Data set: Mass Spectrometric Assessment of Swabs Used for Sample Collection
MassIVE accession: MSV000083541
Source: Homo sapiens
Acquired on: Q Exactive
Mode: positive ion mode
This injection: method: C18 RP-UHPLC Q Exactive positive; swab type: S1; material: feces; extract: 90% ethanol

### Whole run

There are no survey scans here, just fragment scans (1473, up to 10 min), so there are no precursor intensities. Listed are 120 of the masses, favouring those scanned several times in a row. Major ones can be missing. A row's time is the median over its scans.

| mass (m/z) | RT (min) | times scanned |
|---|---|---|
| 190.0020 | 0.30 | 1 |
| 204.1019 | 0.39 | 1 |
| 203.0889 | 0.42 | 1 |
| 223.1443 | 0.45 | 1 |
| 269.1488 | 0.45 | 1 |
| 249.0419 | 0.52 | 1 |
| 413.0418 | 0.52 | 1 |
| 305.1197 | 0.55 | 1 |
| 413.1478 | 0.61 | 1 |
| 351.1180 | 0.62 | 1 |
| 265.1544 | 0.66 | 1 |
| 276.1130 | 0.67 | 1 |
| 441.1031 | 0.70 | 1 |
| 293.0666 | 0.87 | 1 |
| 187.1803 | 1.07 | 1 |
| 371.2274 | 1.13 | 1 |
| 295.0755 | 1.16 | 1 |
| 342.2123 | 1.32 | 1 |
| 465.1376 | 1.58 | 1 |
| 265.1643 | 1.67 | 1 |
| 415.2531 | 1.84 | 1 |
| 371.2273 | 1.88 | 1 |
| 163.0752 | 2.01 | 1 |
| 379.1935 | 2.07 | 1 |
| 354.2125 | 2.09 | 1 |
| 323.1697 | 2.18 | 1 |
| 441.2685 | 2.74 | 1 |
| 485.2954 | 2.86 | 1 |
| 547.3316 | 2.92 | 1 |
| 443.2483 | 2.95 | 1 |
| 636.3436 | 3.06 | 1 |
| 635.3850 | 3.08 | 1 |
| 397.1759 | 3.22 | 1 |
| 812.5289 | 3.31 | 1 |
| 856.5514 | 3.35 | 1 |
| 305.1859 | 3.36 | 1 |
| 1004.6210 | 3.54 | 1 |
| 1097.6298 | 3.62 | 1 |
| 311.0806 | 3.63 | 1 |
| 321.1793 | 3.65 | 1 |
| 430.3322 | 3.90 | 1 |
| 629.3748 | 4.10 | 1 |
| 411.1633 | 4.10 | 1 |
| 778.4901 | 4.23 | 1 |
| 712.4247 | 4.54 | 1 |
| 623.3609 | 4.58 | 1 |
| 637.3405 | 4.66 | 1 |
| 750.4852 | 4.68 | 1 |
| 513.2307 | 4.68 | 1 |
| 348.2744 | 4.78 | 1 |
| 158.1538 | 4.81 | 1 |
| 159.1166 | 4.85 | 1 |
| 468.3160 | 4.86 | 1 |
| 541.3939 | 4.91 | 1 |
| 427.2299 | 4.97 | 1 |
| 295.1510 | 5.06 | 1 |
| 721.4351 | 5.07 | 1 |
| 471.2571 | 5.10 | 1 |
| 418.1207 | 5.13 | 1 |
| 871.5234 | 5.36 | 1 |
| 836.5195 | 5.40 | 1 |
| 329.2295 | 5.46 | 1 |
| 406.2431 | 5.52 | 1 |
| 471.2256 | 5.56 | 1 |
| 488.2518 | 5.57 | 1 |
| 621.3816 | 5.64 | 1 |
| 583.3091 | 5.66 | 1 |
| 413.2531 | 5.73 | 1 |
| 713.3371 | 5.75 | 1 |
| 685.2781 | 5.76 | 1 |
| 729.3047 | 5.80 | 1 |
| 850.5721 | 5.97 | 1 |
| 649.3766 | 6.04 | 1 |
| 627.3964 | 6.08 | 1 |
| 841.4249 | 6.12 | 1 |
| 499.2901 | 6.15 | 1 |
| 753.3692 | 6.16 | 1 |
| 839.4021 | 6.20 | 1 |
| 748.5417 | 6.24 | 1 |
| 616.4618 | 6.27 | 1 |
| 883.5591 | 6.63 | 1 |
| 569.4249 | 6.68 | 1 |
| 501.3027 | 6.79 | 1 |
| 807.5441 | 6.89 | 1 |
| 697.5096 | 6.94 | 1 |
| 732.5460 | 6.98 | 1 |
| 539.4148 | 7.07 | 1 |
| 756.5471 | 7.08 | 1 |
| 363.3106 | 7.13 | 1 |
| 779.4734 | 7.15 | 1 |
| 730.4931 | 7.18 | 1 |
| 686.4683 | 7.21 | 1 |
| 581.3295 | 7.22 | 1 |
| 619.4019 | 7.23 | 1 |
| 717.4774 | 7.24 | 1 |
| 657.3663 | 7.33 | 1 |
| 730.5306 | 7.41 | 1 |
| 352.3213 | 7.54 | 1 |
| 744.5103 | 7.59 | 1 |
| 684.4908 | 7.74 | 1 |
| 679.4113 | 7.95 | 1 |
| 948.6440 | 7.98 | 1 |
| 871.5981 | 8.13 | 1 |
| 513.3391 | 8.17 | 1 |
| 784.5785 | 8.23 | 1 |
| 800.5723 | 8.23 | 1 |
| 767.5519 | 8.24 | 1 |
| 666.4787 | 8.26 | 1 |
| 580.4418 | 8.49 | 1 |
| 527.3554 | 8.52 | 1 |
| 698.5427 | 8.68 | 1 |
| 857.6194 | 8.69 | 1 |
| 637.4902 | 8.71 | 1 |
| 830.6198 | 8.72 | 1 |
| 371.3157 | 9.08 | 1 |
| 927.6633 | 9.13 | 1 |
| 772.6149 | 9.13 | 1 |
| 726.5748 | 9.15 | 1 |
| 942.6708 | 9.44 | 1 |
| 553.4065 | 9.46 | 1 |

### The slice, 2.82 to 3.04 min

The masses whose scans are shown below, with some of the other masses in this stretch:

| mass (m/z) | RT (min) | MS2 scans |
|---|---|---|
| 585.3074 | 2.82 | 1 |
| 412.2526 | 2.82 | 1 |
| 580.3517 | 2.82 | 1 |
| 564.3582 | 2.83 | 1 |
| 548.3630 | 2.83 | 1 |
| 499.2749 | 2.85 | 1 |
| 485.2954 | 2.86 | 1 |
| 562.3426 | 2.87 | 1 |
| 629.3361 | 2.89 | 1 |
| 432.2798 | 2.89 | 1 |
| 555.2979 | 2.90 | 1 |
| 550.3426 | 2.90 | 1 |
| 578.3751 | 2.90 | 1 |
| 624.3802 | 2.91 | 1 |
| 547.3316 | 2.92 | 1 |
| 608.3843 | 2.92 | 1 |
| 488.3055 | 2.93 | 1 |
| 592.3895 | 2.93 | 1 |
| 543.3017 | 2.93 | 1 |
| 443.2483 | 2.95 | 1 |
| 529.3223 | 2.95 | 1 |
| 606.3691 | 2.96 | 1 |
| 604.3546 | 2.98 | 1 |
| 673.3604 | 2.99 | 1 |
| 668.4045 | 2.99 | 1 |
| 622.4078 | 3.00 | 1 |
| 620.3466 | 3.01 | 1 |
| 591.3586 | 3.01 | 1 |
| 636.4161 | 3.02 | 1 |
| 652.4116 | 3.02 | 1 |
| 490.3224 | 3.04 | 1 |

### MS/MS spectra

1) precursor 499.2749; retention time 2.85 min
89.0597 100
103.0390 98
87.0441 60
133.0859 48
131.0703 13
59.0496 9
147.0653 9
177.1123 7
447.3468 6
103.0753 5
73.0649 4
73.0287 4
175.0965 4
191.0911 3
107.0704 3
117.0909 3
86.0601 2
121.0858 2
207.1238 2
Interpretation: Likely formula C22H42O12 ([M+H]+, ion C22H43O12+).
Assigned peaks: 59.0496 C3H7O+; 73.0287 C3H5O2+; 73.0649 C4H9O+; 87.0441 C4H7O2+; 89.0597 C4H9O2+; 103.0390 C4H7O3+; 103.0753 C5H11O2+; 131.0703 C6H11O3+; 147.0653 C6H11O4+
Chance of each structure for C22H42O12 [M+H]+: 0.15 O=C1COCCOCCOCCOCCOCCOCCOCCOCCOCCOCCO1 (in silico); 0.07 CC(C)(C)OC(=O)COCCOCCOCCOCCOCCOCCOCCOCC(=O)O; 0.78 none of these

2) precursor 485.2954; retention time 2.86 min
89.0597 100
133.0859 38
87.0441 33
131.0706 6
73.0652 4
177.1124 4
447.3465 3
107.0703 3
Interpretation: The ion is C22H45O11+.
Assigned peaks: 87.0441 C4H7O2+; 89.0597 C4H9O2+; 131.0706 C6H11O3+

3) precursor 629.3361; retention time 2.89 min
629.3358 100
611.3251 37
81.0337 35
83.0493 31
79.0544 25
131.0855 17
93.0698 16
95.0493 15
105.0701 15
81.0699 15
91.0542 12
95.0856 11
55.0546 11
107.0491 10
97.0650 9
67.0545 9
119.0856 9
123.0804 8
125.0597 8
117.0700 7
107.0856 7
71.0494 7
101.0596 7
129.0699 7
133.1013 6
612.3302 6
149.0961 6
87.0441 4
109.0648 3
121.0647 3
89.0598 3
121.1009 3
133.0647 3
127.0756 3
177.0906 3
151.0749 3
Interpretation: Candidate ion formulas, none certain: C41H45N2O4+, score 0.32. Mass differences fit H2O to 611.3251. Small ions: 149.0961 C10H13O+, 131.0855 C10H11+, 129.0699 C10H9+, 127.0756 C7H11O2+, 125.0597 C7H9O2+, 123.0804 C8H11O+, 121.1009 C9H13+, 121.0647 C8H9O+, 119.0856 C9H11+, 117.0700 C9H9+, 109.0648 C7H9O+, 107.0856 C8H11+, 107.0491 C7H7O+, 105.0701 C8H9+, 101.0596 C5H9O2+, 97.0650 C6H9O+, 95.0856 C7H11+, 95.0493 C6H7O+, 93.0698 C7H9+, 91.0542 C7H7+, 89.0598 C4H9O2+, 87.0441 C4H7O2+, 83.0493 C5H7O+, 81.0699 C6H9+, 81.0337 C5H5O+, 79.0544 C6H7+, 71.0494 C4H7O+, 67.0545 C5H7+, 55.0546 C4H7+.

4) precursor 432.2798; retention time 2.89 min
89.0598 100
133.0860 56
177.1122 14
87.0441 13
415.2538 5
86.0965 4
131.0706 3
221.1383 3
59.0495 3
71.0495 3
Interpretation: [M+NH4]+ of C18H38O10, probably Nonaethylene glycol, OCCOCCOCCOCCOCCOCCOCCOCCOCCO. Likely class: Organooxygen compounds.
Assigned peaks: 87.0441 C4H7O2+; 89.0598 C4H9O2+ (piece *CCOCCO); 415.2538 C18H39O10+ loss of NH3
Chance of each structure for C18H38O10 [M+NH4]+: 0.87 Nonaethylene glycol, OCCOCCOCCOCCOCCOCCOCCOCCOCCO; 0.13 none of these

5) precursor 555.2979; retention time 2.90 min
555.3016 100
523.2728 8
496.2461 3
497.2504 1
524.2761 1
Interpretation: Likely formula C23H48O13 ([M+Na]+, ion C23H48NaO13+). Another ion of the same compound would help confirm this.
Assigned peaks: 523.2728 C22H44NaO12+ loss of CH4O; 555.3016 C23H48NaO13+ (precursor)

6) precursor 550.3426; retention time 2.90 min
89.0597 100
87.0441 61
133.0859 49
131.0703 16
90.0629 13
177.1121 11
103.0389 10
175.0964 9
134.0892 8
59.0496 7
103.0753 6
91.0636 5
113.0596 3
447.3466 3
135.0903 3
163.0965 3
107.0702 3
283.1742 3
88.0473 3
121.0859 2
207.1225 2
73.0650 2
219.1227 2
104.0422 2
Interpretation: Elutes with scan 5, and the two masses fit one molecule, C23H48O13, as [M+Na]+ there and [M+NH4]+ here. So this ion is probably C23H52NO13+.
Assigned peaks: 59.0496 C3H7O+; 87.0441 C4H7O2+; 89.0597 C4H9O2+; 103.0389 C4H7O3+; 103.0753 C5H11O2+; 131.0703 C6H11O3+; 175.0964 C8H15O4+

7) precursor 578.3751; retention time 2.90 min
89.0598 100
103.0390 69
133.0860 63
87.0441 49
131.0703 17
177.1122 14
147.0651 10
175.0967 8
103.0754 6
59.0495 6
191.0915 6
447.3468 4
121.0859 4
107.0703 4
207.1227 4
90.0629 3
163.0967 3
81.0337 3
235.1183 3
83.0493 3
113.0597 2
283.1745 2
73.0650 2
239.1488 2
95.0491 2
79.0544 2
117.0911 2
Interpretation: Likely formula C25H52O13 ([M+NH4]+, ion C25H56NO13+). Likely class: Organooxygen compounds.
Assigned peaks: 59.0495 C3H7O+; 87.0441 C4H7O2+; 89.0598 C4H9O2+; 103.0390 C4H7O3+; 103.0754 C5H11O2+; 121.0859 C5H13O3+; 131.0703 C6H11O3+; 147.0651 C6H11O4+; 175.0967 C8H15O4+; 191.0915 C8H15O5+
Chance of each structure for C25H52O13 [M+NH4]+: 0.49 COCCOCCOCCOCCOCCOCCOCCOCCOCCOCCOCCOCCO; 0.03 CC(O)COCCOCCOCCOCCOCCOCCOCCOCCOCCOCCOCCO; 0.48 none of these

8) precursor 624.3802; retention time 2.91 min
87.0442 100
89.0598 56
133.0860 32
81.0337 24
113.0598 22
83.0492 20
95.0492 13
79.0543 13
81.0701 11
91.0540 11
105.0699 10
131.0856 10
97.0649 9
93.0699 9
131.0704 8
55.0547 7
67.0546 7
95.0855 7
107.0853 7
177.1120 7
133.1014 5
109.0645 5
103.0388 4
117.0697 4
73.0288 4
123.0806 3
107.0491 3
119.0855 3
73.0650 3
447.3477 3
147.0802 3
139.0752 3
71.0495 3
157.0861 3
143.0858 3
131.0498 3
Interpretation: Ion formula probably C26H58NO15+. Another ion of the same compound would help confirm this.
Assigned peaks: 55.0547 C4H7+; 67.0546 C5H7+; 79.0543 C6H7+; 81.0337 C5H5O+; 81.0701 C6H9+; 83.0492 C5H7O+; 87.0442 C4H7O2+; 89.0598 C4H9O2+; 91.0540 C7H7+; 93.0699 C7H9+; 95.0492 C6H7O+; 95.0855 C7H11+; 97.0649 C6H9O+; 105.0699 C8H9+; 107.0853 C8H11+; 109.0645 C7H9O+; 113.0598 C6H9O2+; 131.0704 C6H11O3+; 131.0856 C10H11+

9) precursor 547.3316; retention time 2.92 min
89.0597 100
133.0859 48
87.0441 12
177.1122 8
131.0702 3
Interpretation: [M+H]+ of C24H50O13; probably dodecaethylene glycol, OCCOCCOCCOCCOCCOCCOCCOCCOCCOCCOCCOCCO or a near isomer. Likely class: Organooxygen compounds.
Assigned peaks: 87.0441 C4H7O2+; 89.0597 C4H9O2+
Chance of each structure for C24H50O13 [M+H]+: 0.42 dodecaethylene glycol, OCCOCCOCCOCCOCCOCCOCCOCCOCCOCCOCCOCCO; 0.58 none of these

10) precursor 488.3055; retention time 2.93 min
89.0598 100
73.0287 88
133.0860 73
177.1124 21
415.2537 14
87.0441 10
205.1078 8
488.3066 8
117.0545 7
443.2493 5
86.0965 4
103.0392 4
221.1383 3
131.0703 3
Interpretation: Likely formula C21H42O11 ([M+NH4]+, ion C21H46NO11+).
Assigned peaks: 73.0287 C3H5O2+; 87.0441 C4H7O2+; 89.0598 C4H9O2+; 117.0545 C5H9O3+; 205.1078 C9H17O5+; 415.2537 C18H39O10+ loss of C3H7NO; 443.2493 C19H39O11+ loss of C2H7N; 488.3066 C21H46NO11+ (precursor)
Chance of each structure: 0.27 CCOC(=O)CCOCCOCCOCCOCCOCCOCCOCCOCCO as [M+NH4]+; 0.07 OCCOCCOCCOCCOCCOCCOCCOCCOCCOCC1CO1 as [M+NH4]+; 0.03 NCOCCOCCOCCOCCOCCOCCOCCOCCOCCOCCO as [M+H]+; 0.03 O=CCCOCCOCCOCCOCCOCCOCCOCCOCCOCCO as [M+NH4]+ (in silico); 0.60 none of these

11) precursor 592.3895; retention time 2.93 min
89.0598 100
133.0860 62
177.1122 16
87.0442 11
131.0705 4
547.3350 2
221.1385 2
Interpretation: Likely formula C26H54O13 ([M+NH4]+, ion C26H58NO13+). Likely class: Organooxygen compounds.
Assigned peaks: 87.0442 C4H7O2+; 89.0598 C4H9O2+
Chance of each structure for C26H54O13 [M+NH4]+: 0.43 CCOCCOCCOCCOCCOCCOCCOCCOCCOCCOCCOCCOCCO; 0.05 OCCOCCOCCOCCOCCOCCCCOCCOCCOCCOCCOCCOCCO; 0.52 none of these

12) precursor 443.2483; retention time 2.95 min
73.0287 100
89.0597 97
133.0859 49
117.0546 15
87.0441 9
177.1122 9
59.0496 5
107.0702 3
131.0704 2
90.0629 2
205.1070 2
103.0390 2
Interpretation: Likely formula C19H38O11 ([M+H]+, ion C19H39O11+).
Assigned peaks: 59.0496 C3H7O+; 73.0287 C3H5O2+; 87.0441 C4H7O2+; 89.0597 C4H9O2+; 117.0546 C5H9O3+
Chance of each structure for C19H38O11 [M+H]+: 0.17 O=COCCOCCOCCOCCOCCOCCOCCOCCOCCO (in silico); 0.05 O=C(O)CCOCCOCCOCCOCCOCCOCCOCCOCCO; 0.78 none of these

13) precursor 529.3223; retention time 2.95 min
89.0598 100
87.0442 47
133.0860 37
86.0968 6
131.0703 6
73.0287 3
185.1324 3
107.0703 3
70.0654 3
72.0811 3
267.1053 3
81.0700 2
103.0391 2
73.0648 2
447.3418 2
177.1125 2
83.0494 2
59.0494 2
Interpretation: Elutes with scan 9, and the two masses fit one molecule, C24H50O13, as [M+H]+ there and [M+H-H2O]+ here. The ion is then C24H49O12+.
Assigned peaks: 87.0442 C4H7O2+; 89.0598 C4H9O2+; 131.0703 C6H11O3+
Chance of each structure: 0.25 dodecaethylene glycol, OCCOCCOCCOCCOCCOCCOCCOCCOCCOCCOCCOCCO as [M+H-H2O]+; 0.23 C=COCCOCCOCCOCCOCCOCCOCCOCCOCCOCCOCCO as [M+H]+; 0.09 CCOCCOCCOCCOCCOCCOCCOCCOCCOCCOCCC(=O)OC as [M+H]+; 0.04 18-Crown-6, C1COCCOCCOCCOCCOCCO1 as [2M+H]+; 0.03 C1COCCOCCOCCOCCOCCOCCOCCOCCOCCOCCOCCO1 as [M+H]+; 0.36 none of these

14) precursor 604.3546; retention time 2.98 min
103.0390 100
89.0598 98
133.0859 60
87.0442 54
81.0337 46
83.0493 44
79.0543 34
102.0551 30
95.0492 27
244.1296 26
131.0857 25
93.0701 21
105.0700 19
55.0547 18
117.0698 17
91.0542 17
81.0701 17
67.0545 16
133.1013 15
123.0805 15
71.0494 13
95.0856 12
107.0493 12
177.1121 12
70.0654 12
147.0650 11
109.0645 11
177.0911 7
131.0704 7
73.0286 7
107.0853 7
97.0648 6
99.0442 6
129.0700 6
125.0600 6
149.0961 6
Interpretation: Ion formula probably C26H54NO14+. A better scan would help confirm this.
Assigned peaks: 55.0547 C4H7+; 67.0545 C5H7+; 71.0494 C4H7O+; 73.0286 C3H5O2+; 79.0543 C6H7+; 81.0337 C5H5O+; 81.0701 C6H9+; 83.0493 C5H7O+; 87.0442 C4H7O2+; 89.0598 C4H9O2+; 91.0542 C7H7+; 93.0701 C7H9+; 95.0492 C6H7O+; 95.0856 C7H11+; 97.0648 C6H9O+; 99.0442 C5H7O2+; 103.0390 C4H7O3+; 105.0700 C8H9+; 107.0493 C7H7O+; 107.0853 C8H11+; 109.0645 C7H9O+; 117.0698 C9H9+; 123.0805 C8H11O+; 125.0600 C7H9O2+; 129.0700 C10H9+; 131.0704 C6H11O3+; 131.0857 C10H11+; 147.0650 C6H11O4+; 149.0961 C10H13O+; 177.0911 C11H13O2+

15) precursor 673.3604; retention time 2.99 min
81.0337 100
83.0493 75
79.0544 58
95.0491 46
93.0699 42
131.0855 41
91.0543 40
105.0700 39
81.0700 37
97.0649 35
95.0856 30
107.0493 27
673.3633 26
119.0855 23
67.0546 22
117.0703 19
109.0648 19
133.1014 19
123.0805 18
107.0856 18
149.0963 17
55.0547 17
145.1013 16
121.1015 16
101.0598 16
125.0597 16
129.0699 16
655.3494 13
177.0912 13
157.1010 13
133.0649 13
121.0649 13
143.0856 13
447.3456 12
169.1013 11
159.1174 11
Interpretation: Candidate ion formulas, none certain: C34H57O11S+, score 0.75. The first would be C34H56O11S as [M+H]+. Under C34H57O11S+: assigned ions: 655.3494 C34H55O10S+, 447.3456 C28H47O4+, 177.0912 C11H13O2+, 169.1013 C13H13+, 159.1174 C12H15+, 157.1010 C12H13+, 149.0963 C10H13O+, 145.1013 C11H13+, 143.0856 C11H11+, 133.0649 C9H9O+, 131.0855 C10H11+, 129.0699 C10H9+, 125.0597 C7H9O2+, 123.0805 C8H11O+, 121.1015 C9H13+, 121.0649 C8H9O+, 119.0855 C9H11+, 117.0703 C9H9+, 109.0648 C7H9O+, 107.0856 C8H11+, 107.0493 C7H7O+, 105.0700 C8H9+, 101.0598 C5H9O2+, 97.0649 C6H9O+, 95.0856 C7H11+, 95.0491 C6H7O+, 93.0699 C7H9+, 91.0543 C7H7+, 83.0493 C5H7O+, 81.0700 C6H9+, 81.0337 C5H5O+, 79.0544 C6H7+, 67.0546 C5H7+, 55.0547 C4H7+. Mass differences fit H2O to 655.3494.

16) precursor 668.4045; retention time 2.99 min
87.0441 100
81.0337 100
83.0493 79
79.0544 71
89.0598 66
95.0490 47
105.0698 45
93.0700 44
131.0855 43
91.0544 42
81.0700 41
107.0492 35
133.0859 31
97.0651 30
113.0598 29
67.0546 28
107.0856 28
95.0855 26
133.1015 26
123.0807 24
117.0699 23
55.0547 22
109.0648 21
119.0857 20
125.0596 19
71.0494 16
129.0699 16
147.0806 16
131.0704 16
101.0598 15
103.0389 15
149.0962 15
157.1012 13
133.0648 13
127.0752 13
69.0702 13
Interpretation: Ion formula probably C28H62NO16+. Another ion of the same compound would help confirm this.
Assigned peaks: 55.0547 C4H7+; 67.0546 C5H7+; 69.0702 C5H9+; 71.0494 C4H7O+; 79.0544 C6H7+; 81.0337 C5H5O+; 81.0700 C6H9+; 83.0493 C5H7O+; 87.0441 C4H7O2+; 89.0598 C4H9O2+; 91.0544 C7H7+; 93.0700 C7H9+; 95.0490 C6H7O+; 95.0855 C7H11+; 97.0651 C6H9O+; 101.0598 C5H9O2+; 103.0389 C4H7O3+; 105.0698 C8H9+; 107.0492 C7H7O+; 107.0856 C8H11+; 109.0648 C7H9O+; 113.0598 C6H9O2+; 117.0699 C9H9+; 119.0857 C9H11+; 123.0807 C8H11O+; 125.0596 C7H9O2+; 127.0752 C7H11O2+; 129.0699 C10H9+; 131.0704 C6H11O3+; 131.0855 C10H11+; 133.0648 C9H9O+; 147.0806 C10H11O+; 149.0962 C10H13O+; 157.1012 C12H13+

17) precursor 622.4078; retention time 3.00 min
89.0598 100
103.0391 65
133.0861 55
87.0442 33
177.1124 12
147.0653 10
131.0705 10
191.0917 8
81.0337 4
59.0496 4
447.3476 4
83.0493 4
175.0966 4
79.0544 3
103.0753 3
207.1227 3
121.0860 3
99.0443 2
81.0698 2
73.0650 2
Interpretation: Candidate ion formulas, none certain: C31H61NO9P+, score 0.54. The first would be C31H60NO9P as [M+H]+. Under C31H61NO9P+: assigned ions: 447.3476 C28H47O4+, 191.0917 C8H15O5+, 147.0653 C6H11O4+, 131.0705 C6H11O3+, 103.0391 C4H7O3+, 87.0442 C4H7O2+, 81.0337 C5H5O+, 59.0496 C3H7O+.

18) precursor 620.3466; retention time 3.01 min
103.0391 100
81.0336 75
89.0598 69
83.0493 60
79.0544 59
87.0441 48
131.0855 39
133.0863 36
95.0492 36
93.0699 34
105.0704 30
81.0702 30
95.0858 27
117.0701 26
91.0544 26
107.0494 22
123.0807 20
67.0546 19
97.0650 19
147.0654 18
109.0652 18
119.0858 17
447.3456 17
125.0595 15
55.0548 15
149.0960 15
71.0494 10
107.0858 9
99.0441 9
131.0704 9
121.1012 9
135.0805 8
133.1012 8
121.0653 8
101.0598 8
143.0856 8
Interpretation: Small ions: 149.0960 C10H13O+, 147.0654 C6H11O4+, 143.0856 C11H11+, 135.0805 C9H11O+, 131.0855 C10H11+, 131.0704 C6H11O3+, 125.0595 C7H9O2+, 123.0807 C8H11O+, 121.1012 C9H13+, 121.0653 C8H9O+, 119.0858 C9H11+, 117.0701 C9H9+, 109.0652 C7H9O+, 107.0858 C8H11+, 107.0494 C7H7O+, 105.0704 C8H9+, 103.0391 C4H7O3+, 101.0598 C5H9O2+, 99.0441 C5H7O2+, 97.0650 C6H9O+, 95.0858 C7H11+, 95.0492 C6H7O+, 93.0699 C7H9+, 91.0544 C7H7+, 89.0598 C4H9O2+, 87.0441 C4H7O2+, 83.0493 C5H7O+, 81.0702 C6H9+, 81.0336 C5H5O+, 79.0544 C6H7+, 71.0494 C4H7O+, 67.0546 C5H7+, 55.0548 C4H7+.

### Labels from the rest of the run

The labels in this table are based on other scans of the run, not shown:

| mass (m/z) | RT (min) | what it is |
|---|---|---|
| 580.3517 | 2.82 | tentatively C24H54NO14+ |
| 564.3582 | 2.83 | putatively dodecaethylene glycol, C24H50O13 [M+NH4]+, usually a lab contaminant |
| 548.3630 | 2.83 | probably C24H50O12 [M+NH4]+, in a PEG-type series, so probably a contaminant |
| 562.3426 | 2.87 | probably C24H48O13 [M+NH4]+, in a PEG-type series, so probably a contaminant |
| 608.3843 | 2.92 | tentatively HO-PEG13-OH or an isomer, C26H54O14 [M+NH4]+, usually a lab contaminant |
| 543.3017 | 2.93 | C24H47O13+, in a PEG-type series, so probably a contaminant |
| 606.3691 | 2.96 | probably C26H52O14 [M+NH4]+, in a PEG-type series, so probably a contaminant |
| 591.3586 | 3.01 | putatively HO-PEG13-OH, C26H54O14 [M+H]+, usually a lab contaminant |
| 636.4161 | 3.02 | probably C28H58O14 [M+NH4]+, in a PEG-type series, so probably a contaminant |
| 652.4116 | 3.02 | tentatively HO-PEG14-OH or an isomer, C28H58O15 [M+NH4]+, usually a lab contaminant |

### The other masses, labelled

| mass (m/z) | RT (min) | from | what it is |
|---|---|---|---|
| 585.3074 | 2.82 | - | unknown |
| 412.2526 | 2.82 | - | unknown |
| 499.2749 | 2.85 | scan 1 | probably C22H42O12 [M+H]+, in a PEG-type series, so probably a contaminant |
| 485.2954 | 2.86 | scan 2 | C22H45O11+, in a PEG-type series, so probably a contaminant |
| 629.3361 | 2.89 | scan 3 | unknown |
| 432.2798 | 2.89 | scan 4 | likely Nonaethylene glycol, C18H38O10 [M+NH4]+, usually a lab contaminant |
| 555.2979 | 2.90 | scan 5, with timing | probably [M+Na]+ of the molecule that gives 550.3426 (C23H48O13) |
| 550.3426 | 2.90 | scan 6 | probably C23H48O13 [M+NH4]+ |
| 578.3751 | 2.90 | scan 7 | probably C25H52O13 [M+NH4]+ |
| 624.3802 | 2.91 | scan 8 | tentatively C26H58NO15+ |
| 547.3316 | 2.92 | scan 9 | likely dodecaethylene glycol or an isomer, C24H50O13 [M+H]+, usually a lab contaminant |
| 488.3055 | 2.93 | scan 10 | probably C21H42O11 [M+NH4]+, in a PEG-type series, so probably a contaminant |
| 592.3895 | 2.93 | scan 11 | probably C26H54O13 [M+NH4]+, in a PEG-type series, so probably a contaminant |
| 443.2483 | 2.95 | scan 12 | probably C19H38O11 [M+H]+, in a PEG-type series, so probably a contaminant |
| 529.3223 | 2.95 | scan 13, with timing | probably [M+H-H2O]+ of the molecule that gives 547.3316 (likely dodecaethylene glycol or an isomer), usually a lab contaminant |
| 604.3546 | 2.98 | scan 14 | tentatively C26H54NO14+ |
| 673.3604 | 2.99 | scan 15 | unknown |
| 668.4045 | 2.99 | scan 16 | tentatively C28H62NO16+ |
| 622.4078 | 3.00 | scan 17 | unknown |
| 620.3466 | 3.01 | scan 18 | unknown |
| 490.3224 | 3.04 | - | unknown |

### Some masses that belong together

- At 2.90 min, 2 masses probably come from one molecule, C23H48O13: 550.3426 [M+NH4]+ and 555.2979 [M+Na]+.
- At 2.92 min, 2 masses probably come from one molecule, likely dodecaethylene glycol or an isomer (C24H50O13), usually a lab contaminant: 547.3316 [M+H]+ and 529.3223 [M+H-H2O]+.